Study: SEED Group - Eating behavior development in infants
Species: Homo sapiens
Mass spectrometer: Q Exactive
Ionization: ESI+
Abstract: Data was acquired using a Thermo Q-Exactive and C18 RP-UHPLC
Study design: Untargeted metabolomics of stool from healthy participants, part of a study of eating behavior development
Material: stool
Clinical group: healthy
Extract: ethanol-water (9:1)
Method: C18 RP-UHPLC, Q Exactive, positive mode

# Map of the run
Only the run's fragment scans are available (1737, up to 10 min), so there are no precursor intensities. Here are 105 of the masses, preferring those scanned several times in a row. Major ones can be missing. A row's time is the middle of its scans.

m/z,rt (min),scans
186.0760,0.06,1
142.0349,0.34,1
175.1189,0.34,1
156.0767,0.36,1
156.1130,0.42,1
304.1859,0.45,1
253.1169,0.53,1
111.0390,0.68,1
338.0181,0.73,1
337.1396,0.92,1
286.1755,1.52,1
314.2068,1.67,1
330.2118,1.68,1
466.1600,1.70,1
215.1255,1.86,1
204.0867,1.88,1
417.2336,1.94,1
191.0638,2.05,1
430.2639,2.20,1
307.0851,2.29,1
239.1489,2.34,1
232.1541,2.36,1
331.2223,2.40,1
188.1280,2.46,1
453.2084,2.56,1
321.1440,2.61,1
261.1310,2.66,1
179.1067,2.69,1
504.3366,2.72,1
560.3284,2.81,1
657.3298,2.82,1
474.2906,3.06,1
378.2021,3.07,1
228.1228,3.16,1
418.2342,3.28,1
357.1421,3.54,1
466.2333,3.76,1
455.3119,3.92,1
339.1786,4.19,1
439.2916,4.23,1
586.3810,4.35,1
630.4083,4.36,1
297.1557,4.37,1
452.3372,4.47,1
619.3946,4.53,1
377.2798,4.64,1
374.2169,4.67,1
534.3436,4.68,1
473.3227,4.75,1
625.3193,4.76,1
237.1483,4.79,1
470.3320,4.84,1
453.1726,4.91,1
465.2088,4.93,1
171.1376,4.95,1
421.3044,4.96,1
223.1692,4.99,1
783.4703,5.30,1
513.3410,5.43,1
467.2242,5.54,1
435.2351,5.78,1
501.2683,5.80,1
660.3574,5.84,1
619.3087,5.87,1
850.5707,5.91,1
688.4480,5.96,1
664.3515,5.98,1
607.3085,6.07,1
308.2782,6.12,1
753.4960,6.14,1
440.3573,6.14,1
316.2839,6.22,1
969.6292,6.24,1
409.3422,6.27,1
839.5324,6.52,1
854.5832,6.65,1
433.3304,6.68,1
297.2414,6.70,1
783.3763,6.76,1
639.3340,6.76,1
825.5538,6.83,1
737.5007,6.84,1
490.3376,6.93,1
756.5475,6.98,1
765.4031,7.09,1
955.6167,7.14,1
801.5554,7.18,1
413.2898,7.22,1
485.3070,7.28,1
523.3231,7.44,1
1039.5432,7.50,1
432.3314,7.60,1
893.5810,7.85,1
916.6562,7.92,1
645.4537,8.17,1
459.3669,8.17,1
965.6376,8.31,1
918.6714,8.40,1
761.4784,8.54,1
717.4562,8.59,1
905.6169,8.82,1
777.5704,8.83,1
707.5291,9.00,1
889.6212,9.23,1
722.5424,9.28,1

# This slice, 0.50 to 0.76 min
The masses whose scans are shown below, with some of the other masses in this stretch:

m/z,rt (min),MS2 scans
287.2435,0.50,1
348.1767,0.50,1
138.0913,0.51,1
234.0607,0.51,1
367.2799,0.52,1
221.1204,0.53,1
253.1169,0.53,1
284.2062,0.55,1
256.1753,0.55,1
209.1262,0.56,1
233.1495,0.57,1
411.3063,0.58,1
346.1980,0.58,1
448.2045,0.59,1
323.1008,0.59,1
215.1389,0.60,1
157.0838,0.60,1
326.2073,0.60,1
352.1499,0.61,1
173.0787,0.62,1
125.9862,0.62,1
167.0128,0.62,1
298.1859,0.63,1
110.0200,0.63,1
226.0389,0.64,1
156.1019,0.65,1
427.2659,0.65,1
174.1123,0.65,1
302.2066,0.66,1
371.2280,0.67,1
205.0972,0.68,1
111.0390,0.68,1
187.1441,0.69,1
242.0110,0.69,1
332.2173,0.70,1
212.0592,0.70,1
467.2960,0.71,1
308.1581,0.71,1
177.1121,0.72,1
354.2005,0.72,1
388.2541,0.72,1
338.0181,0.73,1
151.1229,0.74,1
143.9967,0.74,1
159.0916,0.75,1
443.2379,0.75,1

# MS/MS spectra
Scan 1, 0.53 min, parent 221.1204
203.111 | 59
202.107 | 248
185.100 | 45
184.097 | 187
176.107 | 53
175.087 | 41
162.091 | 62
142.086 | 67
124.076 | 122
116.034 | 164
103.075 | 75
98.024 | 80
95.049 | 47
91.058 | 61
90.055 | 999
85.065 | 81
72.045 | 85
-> [M+H]+ of C9H17NO5, probably pantothenic acid, CC(C)(CO)C(O)C(=O)NCCC(=O)O. What was isolated is the M+1 isotope of that ion. (p = 0.78)

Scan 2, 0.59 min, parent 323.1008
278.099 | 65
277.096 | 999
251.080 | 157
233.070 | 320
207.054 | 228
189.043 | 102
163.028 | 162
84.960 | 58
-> Reads as metal adduct ion. (p = 0.51)

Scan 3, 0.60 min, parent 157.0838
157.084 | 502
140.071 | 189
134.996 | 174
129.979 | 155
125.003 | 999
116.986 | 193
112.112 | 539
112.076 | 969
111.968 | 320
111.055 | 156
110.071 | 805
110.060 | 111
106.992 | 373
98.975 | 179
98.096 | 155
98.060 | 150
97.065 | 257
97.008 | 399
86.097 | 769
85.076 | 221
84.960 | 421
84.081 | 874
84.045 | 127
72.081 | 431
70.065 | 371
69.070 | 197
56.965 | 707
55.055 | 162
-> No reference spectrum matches. Formula: undetermined. By mass alone: 112.076 C6H10NO+, 111.055 C5H7N2O+, 110.071 C5H8N3+, 110.060 C6H8NO+, 98.060 C5H8NO+, 85.076 C4H9N2+, 84.081 C5H10N+, 84.045 C4H6NO+.

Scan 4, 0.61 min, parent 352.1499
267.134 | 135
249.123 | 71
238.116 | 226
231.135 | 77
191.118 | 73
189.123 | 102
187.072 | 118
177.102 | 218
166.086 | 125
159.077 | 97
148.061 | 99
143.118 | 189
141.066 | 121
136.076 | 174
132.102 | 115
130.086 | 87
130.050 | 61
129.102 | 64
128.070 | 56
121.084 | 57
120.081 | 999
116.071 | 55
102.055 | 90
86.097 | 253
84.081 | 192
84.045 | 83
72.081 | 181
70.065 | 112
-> C16H22N3O6+; most likely C16H21N3O6 as [M+H]+. No structure assigned. A better scan would help confirm this. (p = 0.71).
Peak assignments: m/z 70.065 C4H8N+ | m/z 72.081 C4H10N+ | m/z 84.045 C4H6NO+ | m/z 84.081 C5H10N+ | m/z 86.097 C5H12N+ | m/z 102.055 C4H8NO2+ | m/z 116.071 C5H10NO2+ | m/z 120.081 C8H10N+ | m/z 128.070 C6H10NO2+ | m/z 129.102 C6H13N2O+ | m/z 130.050 C5H8NO3+ | m/z 130.086 C6H12NO2+ | m/z 132.102 C6H14NO2+ | m/z 136.076 C8H10NO+ | m/z 141.066 C6H9N2O2+ | m/z 143.118 C7H15N2O+ | m/z 148.061 C5H10NO4+ | m/z 159.077 C6H11N2O3+ | m/z 166.086 C9H12NO2+ | m/z 177.102 C10H13N2O+ | m/z 187.072 C7H11N2O4+ | m/z 189.123 C8H17N2O3+ | m/z 191.118 C11H15N2O+ | m/z 231.135 C10H19N2O4+ | m/z 249.123 C13H17N2O3+ | m/z 267.134 C13H19N2O4+
Candidates for C16H21N3O6 [M+H]+, with the chance of each: Phe-Asp-Ala, CC(NC(=O)C(CC(=O)O)NC(=O)C(N)Cc1ccccc1)C(=O)O, p=45% | other, p=55%

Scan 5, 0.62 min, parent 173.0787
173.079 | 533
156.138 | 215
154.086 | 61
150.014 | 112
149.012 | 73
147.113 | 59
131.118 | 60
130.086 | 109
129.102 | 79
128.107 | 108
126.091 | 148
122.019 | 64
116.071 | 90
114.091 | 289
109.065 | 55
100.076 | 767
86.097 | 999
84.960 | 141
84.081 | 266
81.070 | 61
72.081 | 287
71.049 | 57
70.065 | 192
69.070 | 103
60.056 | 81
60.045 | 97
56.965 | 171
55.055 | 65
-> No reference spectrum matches. Formula: undetermined. By mass alone: 116.071 C5H10NO2+, 100.076 C5H10NO+, 70.065 C4H8N+.

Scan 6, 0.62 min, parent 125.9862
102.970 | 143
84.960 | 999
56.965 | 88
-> Likely calcium adduct ion: CaC3H4NO2+. (p = 0.65)

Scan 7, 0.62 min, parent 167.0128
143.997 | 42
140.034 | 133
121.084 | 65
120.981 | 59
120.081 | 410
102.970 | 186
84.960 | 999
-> Likely calcium adduct ion: CaC5H7N2O2+. (p = 0.86)

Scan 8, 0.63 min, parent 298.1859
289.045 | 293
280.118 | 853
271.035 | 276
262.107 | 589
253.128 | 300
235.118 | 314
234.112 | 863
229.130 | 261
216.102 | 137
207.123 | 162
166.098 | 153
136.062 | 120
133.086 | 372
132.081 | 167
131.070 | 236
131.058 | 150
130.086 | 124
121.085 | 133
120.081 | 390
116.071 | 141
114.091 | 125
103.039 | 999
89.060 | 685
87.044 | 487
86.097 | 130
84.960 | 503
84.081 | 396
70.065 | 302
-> The ion is C12H28NO7+. A better scan would help confirm this. (p = 0.98).
Peak assignments: m/z 87.044 C4H7O2+ | m/z 89.060 C4H9O2+ | m/z 103.039 C4H7O3+ | m/z 131.070 C6H11O3+ | m/z 166.098 C10H14O2+• | m/z 207.123 C9H19O5+ | m/z 253.128 C10H21O7+

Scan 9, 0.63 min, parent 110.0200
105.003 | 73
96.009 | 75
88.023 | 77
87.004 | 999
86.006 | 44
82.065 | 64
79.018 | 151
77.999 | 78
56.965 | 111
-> Reads as inorganic or metal-containing ion. A better scan would help confirm this. (p = 0.89)

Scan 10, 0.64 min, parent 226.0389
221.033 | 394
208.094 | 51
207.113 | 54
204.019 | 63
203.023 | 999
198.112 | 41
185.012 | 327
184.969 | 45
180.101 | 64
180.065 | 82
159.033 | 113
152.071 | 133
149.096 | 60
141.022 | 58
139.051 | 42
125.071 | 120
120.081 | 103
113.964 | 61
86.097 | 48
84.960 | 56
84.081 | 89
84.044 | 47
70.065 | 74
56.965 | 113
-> Reads as metal adduct ion. (p = 0.54)

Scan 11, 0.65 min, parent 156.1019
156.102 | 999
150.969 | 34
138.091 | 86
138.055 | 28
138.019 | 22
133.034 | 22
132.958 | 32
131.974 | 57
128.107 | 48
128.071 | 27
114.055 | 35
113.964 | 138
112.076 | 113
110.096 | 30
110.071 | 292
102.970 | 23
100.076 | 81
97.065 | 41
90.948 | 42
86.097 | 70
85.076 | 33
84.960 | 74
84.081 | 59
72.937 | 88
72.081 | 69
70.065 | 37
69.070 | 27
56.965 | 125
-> The ion is C8H14NO2+.

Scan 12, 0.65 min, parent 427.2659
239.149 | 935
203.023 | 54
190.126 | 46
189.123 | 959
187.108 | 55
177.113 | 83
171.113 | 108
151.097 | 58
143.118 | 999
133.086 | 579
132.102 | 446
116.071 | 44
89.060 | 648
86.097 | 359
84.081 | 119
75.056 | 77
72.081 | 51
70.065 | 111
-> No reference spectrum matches. Formula: undetermined. By mass alone: 171.113 C8H15N2O2+, 143.118 C7H15N2O+, 132.102 C6H14NO2+, 89.060 C4H9O2+, 86.097 C5H12N+, 84.081 C5H10N+, 75.056 C2H7N2O+, 72.081 C4H10N+, 70.065 C4H8N+.

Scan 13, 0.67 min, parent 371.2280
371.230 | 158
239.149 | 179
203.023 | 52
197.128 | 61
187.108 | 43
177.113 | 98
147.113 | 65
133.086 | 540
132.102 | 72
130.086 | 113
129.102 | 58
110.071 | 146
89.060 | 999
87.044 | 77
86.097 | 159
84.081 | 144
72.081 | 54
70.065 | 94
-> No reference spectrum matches. Formula candidates: C17H31N4O5+ 0.29. By mass alone: 147.113 C6H15N2O2+, 132.102 C6H14NO2+, 130.086 C6H12NO2+, 129.102 C6H13N2O+, 110.071 C5H8N3+, 89.060 C4H9O2+, 87.044 C4H7O2+, 86.097 C5H12N+, 84.081 C5H10N+, 72.081 C4H10N+, 70.065 C4H8N+.

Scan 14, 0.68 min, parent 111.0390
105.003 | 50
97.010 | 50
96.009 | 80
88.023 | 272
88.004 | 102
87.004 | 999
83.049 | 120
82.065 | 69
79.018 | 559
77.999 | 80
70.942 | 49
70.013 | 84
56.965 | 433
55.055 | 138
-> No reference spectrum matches. Formula: undetermined.

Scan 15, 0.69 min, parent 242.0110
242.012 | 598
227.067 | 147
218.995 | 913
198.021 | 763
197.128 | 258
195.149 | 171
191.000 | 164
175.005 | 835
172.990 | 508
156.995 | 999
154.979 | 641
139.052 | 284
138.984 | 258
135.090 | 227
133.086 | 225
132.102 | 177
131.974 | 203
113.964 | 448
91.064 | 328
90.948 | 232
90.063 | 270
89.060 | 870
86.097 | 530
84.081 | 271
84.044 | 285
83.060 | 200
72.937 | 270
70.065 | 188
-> Likely iron adduct ion: FeC8H12NO4+. (p = 0.78)

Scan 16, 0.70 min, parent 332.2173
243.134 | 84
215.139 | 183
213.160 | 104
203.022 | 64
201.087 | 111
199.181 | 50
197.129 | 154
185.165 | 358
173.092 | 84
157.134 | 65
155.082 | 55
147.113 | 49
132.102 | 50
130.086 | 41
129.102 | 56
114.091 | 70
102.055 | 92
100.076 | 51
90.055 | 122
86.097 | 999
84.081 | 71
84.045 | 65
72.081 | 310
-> C15H30N3O5+; most likely C15H29N3O5 as [M+H]+. No structure assigned. (p = 0.94). Class: Polypeptides.
Peak assignments: m/z 72.081 C4H10N+ | m/z 84.045 C4H6NO+ | m/z 84.081 C5H10N+ | m/z 86.097 C5H12N+ | m/z 90.055 C3H8NO2+ | m/z 100.076 C5H10NO+ | m/z 102.055 C4H8NO2+ | m/z 114.091 C6H12NO+ | m/z 129.102 C6H13N2O+ | m/z 130.086 C6H12NO2+ | m/z 132.102 C6H14NO2+ | m/z 147.113 C6H15N2O2+ | m/z 155.082 C7H11N2O2+ | m/z 157.134 C8H17N2O+ | m/z 173.092 C7H13N2O3+ | m/z 185.165 C10H21N2O+ | m/z 197.129 C10H17N2O2+ | m/z 199.181 C11H23N2O+ | m/z 201.087 C8H13N2O4+ | m/z 213.160 C11H21N2O2+ | m/z 215.139 C10H19N2O3+ | m/z 243.134 C11H19N2O4+
Candidates for C15H29N3O5 [M+H]+, with the chance of each: Ile-Ile-Ser, CCC(C)C(N)C(=O)NC(C(=O)NC(CO)C(=O)O)C(C)CC, p=9% | Ile-Leu-Ser, CCC(C)C(N)C(=O)NC(CC(C)C)C(=O)NC(CO)C(=O)O, p=8% | Leu-Ile-Ser, CCC(C)C(NC(=O)C(N)CC(C)C)C(=O)NC(CO)C(=O)O, p=7% | Leu-Leu-Ser, CC(C)CC(N)C(=O)NC(CC(C)C)C(=O)NC(CO)C(=O)O, p=5% | other, p=71%

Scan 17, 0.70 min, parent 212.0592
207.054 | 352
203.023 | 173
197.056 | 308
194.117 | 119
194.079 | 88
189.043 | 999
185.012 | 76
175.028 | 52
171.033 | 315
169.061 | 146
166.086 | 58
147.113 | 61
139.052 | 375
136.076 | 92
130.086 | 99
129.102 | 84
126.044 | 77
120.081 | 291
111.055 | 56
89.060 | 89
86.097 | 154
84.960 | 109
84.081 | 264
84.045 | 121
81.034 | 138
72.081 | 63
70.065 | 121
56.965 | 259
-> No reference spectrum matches. Formula: undetermined. By mass alone: 136.076 C8H10NO+, 130.086 C6H12NO2+, 120.081 C8H10N+, 111.055 C5H7N2O+, 89.060 C4H9O2+, 86.097 C5H12N+, 84.081 C5H10N+, 84.045 C4H6NO+, 81.034 C5H5O+, 72.081 C4H10N+, 70.065 C4H8N+.

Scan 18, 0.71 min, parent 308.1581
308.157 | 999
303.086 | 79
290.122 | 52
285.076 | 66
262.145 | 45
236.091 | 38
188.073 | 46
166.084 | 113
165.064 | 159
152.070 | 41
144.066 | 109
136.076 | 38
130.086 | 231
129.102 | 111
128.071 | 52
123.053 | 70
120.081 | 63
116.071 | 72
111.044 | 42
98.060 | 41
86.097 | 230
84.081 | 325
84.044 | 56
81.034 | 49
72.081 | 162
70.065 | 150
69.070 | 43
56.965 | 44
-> Tentative composition C13H23N3NaO4+. This ion alone may not settle the call. (p = 0.73).
Peak assignments: m/z 69.070 C5H9+ | m/z 70.065 C4H8N+ | m/z 72.081 C4H10N+ | m/z 81.034 C5H5O+ | m/z 84.044 C4H6NO+ | m/z 84.081 C5H10N+ | m/z 86.097 C5H12N+ | m/z 98.060 C5H8NO+ | m/z 111.044 C6H7O2+ | m/z 116.071 C5H10NO2+ | m/z 120.081 C8H10N+ | m/z 123.053 C4H8N2NaO+ | m/z 128.071 C6H10NO2+ | m/z 129.102 C6H13N2O+ | m/z 130.086 C6H12NO2+ | m/z 136.076 C8H10NO+ | m/z 144.066 C6H10NO3+ | m/z 152.070 C8H10NO2+ | m/z 165.064 C6H10N2NaO2+ | m/z 166.084 C7H13NNaO2+ | m/z 308.157 C13H23N3NaO4+ precursor

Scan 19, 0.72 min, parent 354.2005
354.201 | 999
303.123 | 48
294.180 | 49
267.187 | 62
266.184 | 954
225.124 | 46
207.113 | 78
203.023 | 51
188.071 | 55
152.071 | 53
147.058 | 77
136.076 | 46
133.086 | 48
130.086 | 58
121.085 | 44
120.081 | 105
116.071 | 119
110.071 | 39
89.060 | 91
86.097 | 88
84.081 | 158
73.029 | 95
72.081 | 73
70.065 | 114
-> Comes out with scan 16, and the two masses fit one molecule, C15H29N3O5, as [M+H]+ there and [M+Na]+ here. So this ion is probably C15H29N3NaO5+.
Peak assignments: m/z 70.065 C4H8N+ | m/z 72.081 C4H10N+ | m/z 73.029 C3H5O2+ | m/z 84.081 C5H10N+ | m/z 86.097 C5H12N+ | m/z 89.060 C4H9O2+ | m/z 110.071 C5H8N3+ | m/z 116.071 C5H10NO2+ | m/z 120.081 C8H10N+ | m/z 130.086 C6H12NO2+ | m/z 136.076 C8H10NO+ | m/z 152.071 C8H10NO2+ | m/z 188.071 C11H10NO2+ | m/z 225.124 C11H17N2O3+ | m/z 266.184 C12H25N3NaO2+ | m/z 354.201 C15H29N3NaO5+ precursor

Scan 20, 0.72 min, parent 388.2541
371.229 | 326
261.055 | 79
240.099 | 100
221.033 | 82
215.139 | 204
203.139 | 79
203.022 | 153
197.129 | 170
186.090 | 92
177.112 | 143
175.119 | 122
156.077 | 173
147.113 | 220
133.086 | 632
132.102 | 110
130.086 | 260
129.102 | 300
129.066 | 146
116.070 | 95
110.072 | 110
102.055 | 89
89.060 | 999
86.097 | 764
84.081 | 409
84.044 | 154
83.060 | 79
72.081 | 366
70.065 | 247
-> [M+H]+ of C17H33N5O5; a weak lead is glutaminylleucyllysine, CC(C)CC(NC(=O)C(N)CCC(N)=O)C(=O)NC(CCCCN)C(=O)O or something close to it. (p = 0.58).
Peak assignments: m/z 70.065 C4H8N+ | m/z 72.081 C4H10N+ | m/z 83.060 C4H7N2+ | m/z 84.044 C4H6NO+ | m/z 84.081 C5H10N+ | m/z 86.097 C5H12N+ | m/z 102.055 C4H8NO2+ | m/z 110.072 C5H8N3+ | m/z 116.070 C5H10NO2+ | m/z 129.066 C5H9N2O2+ | m/z 129.102 C6H13N2O+ | m/z 130.086 C6H12NO2+ | m/z 132.102 C6H14NO2+ | m/z 147.113 C6H15N2O2+ | m/z 156.077 C6H10N3O2+ | m/z 175.119 C6H15N4O2+ | m/z 197.129 C10H17N2O2+ | m/z 203.139 C9H19N2O3+ | m/z 215.139 C10H19N2O3+ | m/z 371.229 C17H31N4O5+

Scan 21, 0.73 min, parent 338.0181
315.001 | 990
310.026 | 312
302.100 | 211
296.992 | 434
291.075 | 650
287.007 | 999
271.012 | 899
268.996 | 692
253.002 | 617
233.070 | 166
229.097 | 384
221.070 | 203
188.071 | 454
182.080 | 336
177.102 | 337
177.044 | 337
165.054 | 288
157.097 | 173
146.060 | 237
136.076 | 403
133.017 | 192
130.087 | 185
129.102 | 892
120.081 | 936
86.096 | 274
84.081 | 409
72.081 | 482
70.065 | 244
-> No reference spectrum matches. Formula: undetermined. By mass alone: 136.076 C8H10NO+, 129.102 C6H13N2O+, 120.081 C8H10N+, 86.096 C5H12N+, 84.081 C5H10N+, 72.081 C4H10N+, 70.065 C4H8N+.

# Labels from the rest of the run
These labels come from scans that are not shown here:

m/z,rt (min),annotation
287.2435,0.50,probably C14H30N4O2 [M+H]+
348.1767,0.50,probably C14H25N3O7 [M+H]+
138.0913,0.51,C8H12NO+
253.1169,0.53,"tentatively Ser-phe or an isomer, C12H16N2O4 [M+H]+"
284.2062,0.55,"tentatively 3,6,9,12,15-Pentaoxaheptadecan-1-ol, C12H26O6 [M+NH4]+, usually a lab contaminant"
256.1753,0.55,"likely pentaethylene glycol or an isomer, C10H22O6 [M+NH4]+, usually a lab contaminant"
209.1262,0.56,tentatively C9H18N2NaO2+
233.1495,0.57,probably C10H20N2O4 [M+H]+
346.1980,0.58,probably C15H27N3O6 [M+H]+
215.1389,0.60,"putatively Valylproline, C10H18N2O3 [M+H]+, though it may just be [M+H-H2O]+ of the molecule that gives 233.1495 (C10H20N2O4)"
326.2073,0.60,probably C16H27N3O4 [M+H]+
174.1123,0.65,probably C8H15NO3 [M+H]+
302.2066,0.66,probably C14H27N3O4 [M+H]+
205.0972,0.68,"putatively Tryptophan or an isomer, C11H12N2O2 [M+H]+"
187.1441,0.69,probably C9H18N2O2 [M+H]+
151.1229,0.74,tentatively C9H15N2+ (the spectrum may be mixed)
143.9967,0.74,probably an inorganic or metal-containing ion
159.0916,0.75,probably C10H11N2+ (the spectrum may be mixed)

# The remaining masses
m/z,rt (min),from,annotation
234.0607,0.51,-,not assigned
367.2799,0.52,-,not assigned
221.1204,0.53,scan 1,perhaps an isotope peak of C9H18NO5+
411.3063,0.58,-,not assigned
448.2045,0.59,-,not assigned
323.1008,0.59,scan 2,probably a metal adduct ion
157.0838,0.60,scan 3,not assigned
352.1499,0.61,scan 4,probably C16H21N3O6 [M+H]+
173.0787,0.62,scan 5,not assigned
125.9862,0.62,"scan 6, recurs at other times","probably a calcium adduct ion (perhaps background, or a peak's tail)"
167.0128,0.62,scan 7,probably a calcium adduct ion
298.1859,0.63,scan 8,probably C12H28NO7+
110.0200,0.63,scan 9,probably an inorganic or metal-containing ion
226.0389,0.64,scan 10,probably a metal adduct ion
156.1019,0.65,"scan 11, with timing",probably [M+H-H2O]+ of the molecule that gives 174.1123 (C8H15NO3)
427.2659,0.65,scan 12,not assigned
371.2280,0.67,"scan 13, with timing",probably [M+H-NH3]+ of the molecule that gives 388.2541 (tentatively glutaminylleucyllysine or an isomer)
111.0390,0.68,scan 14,not assigned
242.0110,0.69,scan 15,probably an iron adduct ion
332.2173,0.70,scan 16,probably C15H29N3O5 [M+H]+
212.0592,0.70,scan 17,not assigned
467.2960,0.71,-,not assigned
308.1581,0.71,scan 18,tentatively C13H23N3NaO4+
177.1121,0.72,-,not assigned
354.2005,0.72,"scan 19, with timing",probably [M+Na]+ of the molecule that gives 332.2173 (C15H29N3O5)
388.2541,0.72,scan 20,"tentatively glutaminylleucyllysine or an isomer, C17H33N5O5 [M+H]+"
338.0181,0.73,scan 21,not assigned
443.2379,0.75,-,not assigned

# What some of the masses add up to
- At 0.65 min, 2 masses probably come from one molecule, C8H15NO3: 174.1123 [M+H]+ and 156.1019 [M+H-H2O]+.
- At 0.70 min, 2 masses probably come from one molecule, C15H29N3O5: 332.2173 [M+H]+ and 354.2005 [M+Na]+.
- At 0.72 min, 2 masses probably come from one molecule, tentatively glutaminylleucyllysine or an isomer (C17H33N5O5): 388.2541 [M+H]+ and 371.2280 [M+H-NH3]+.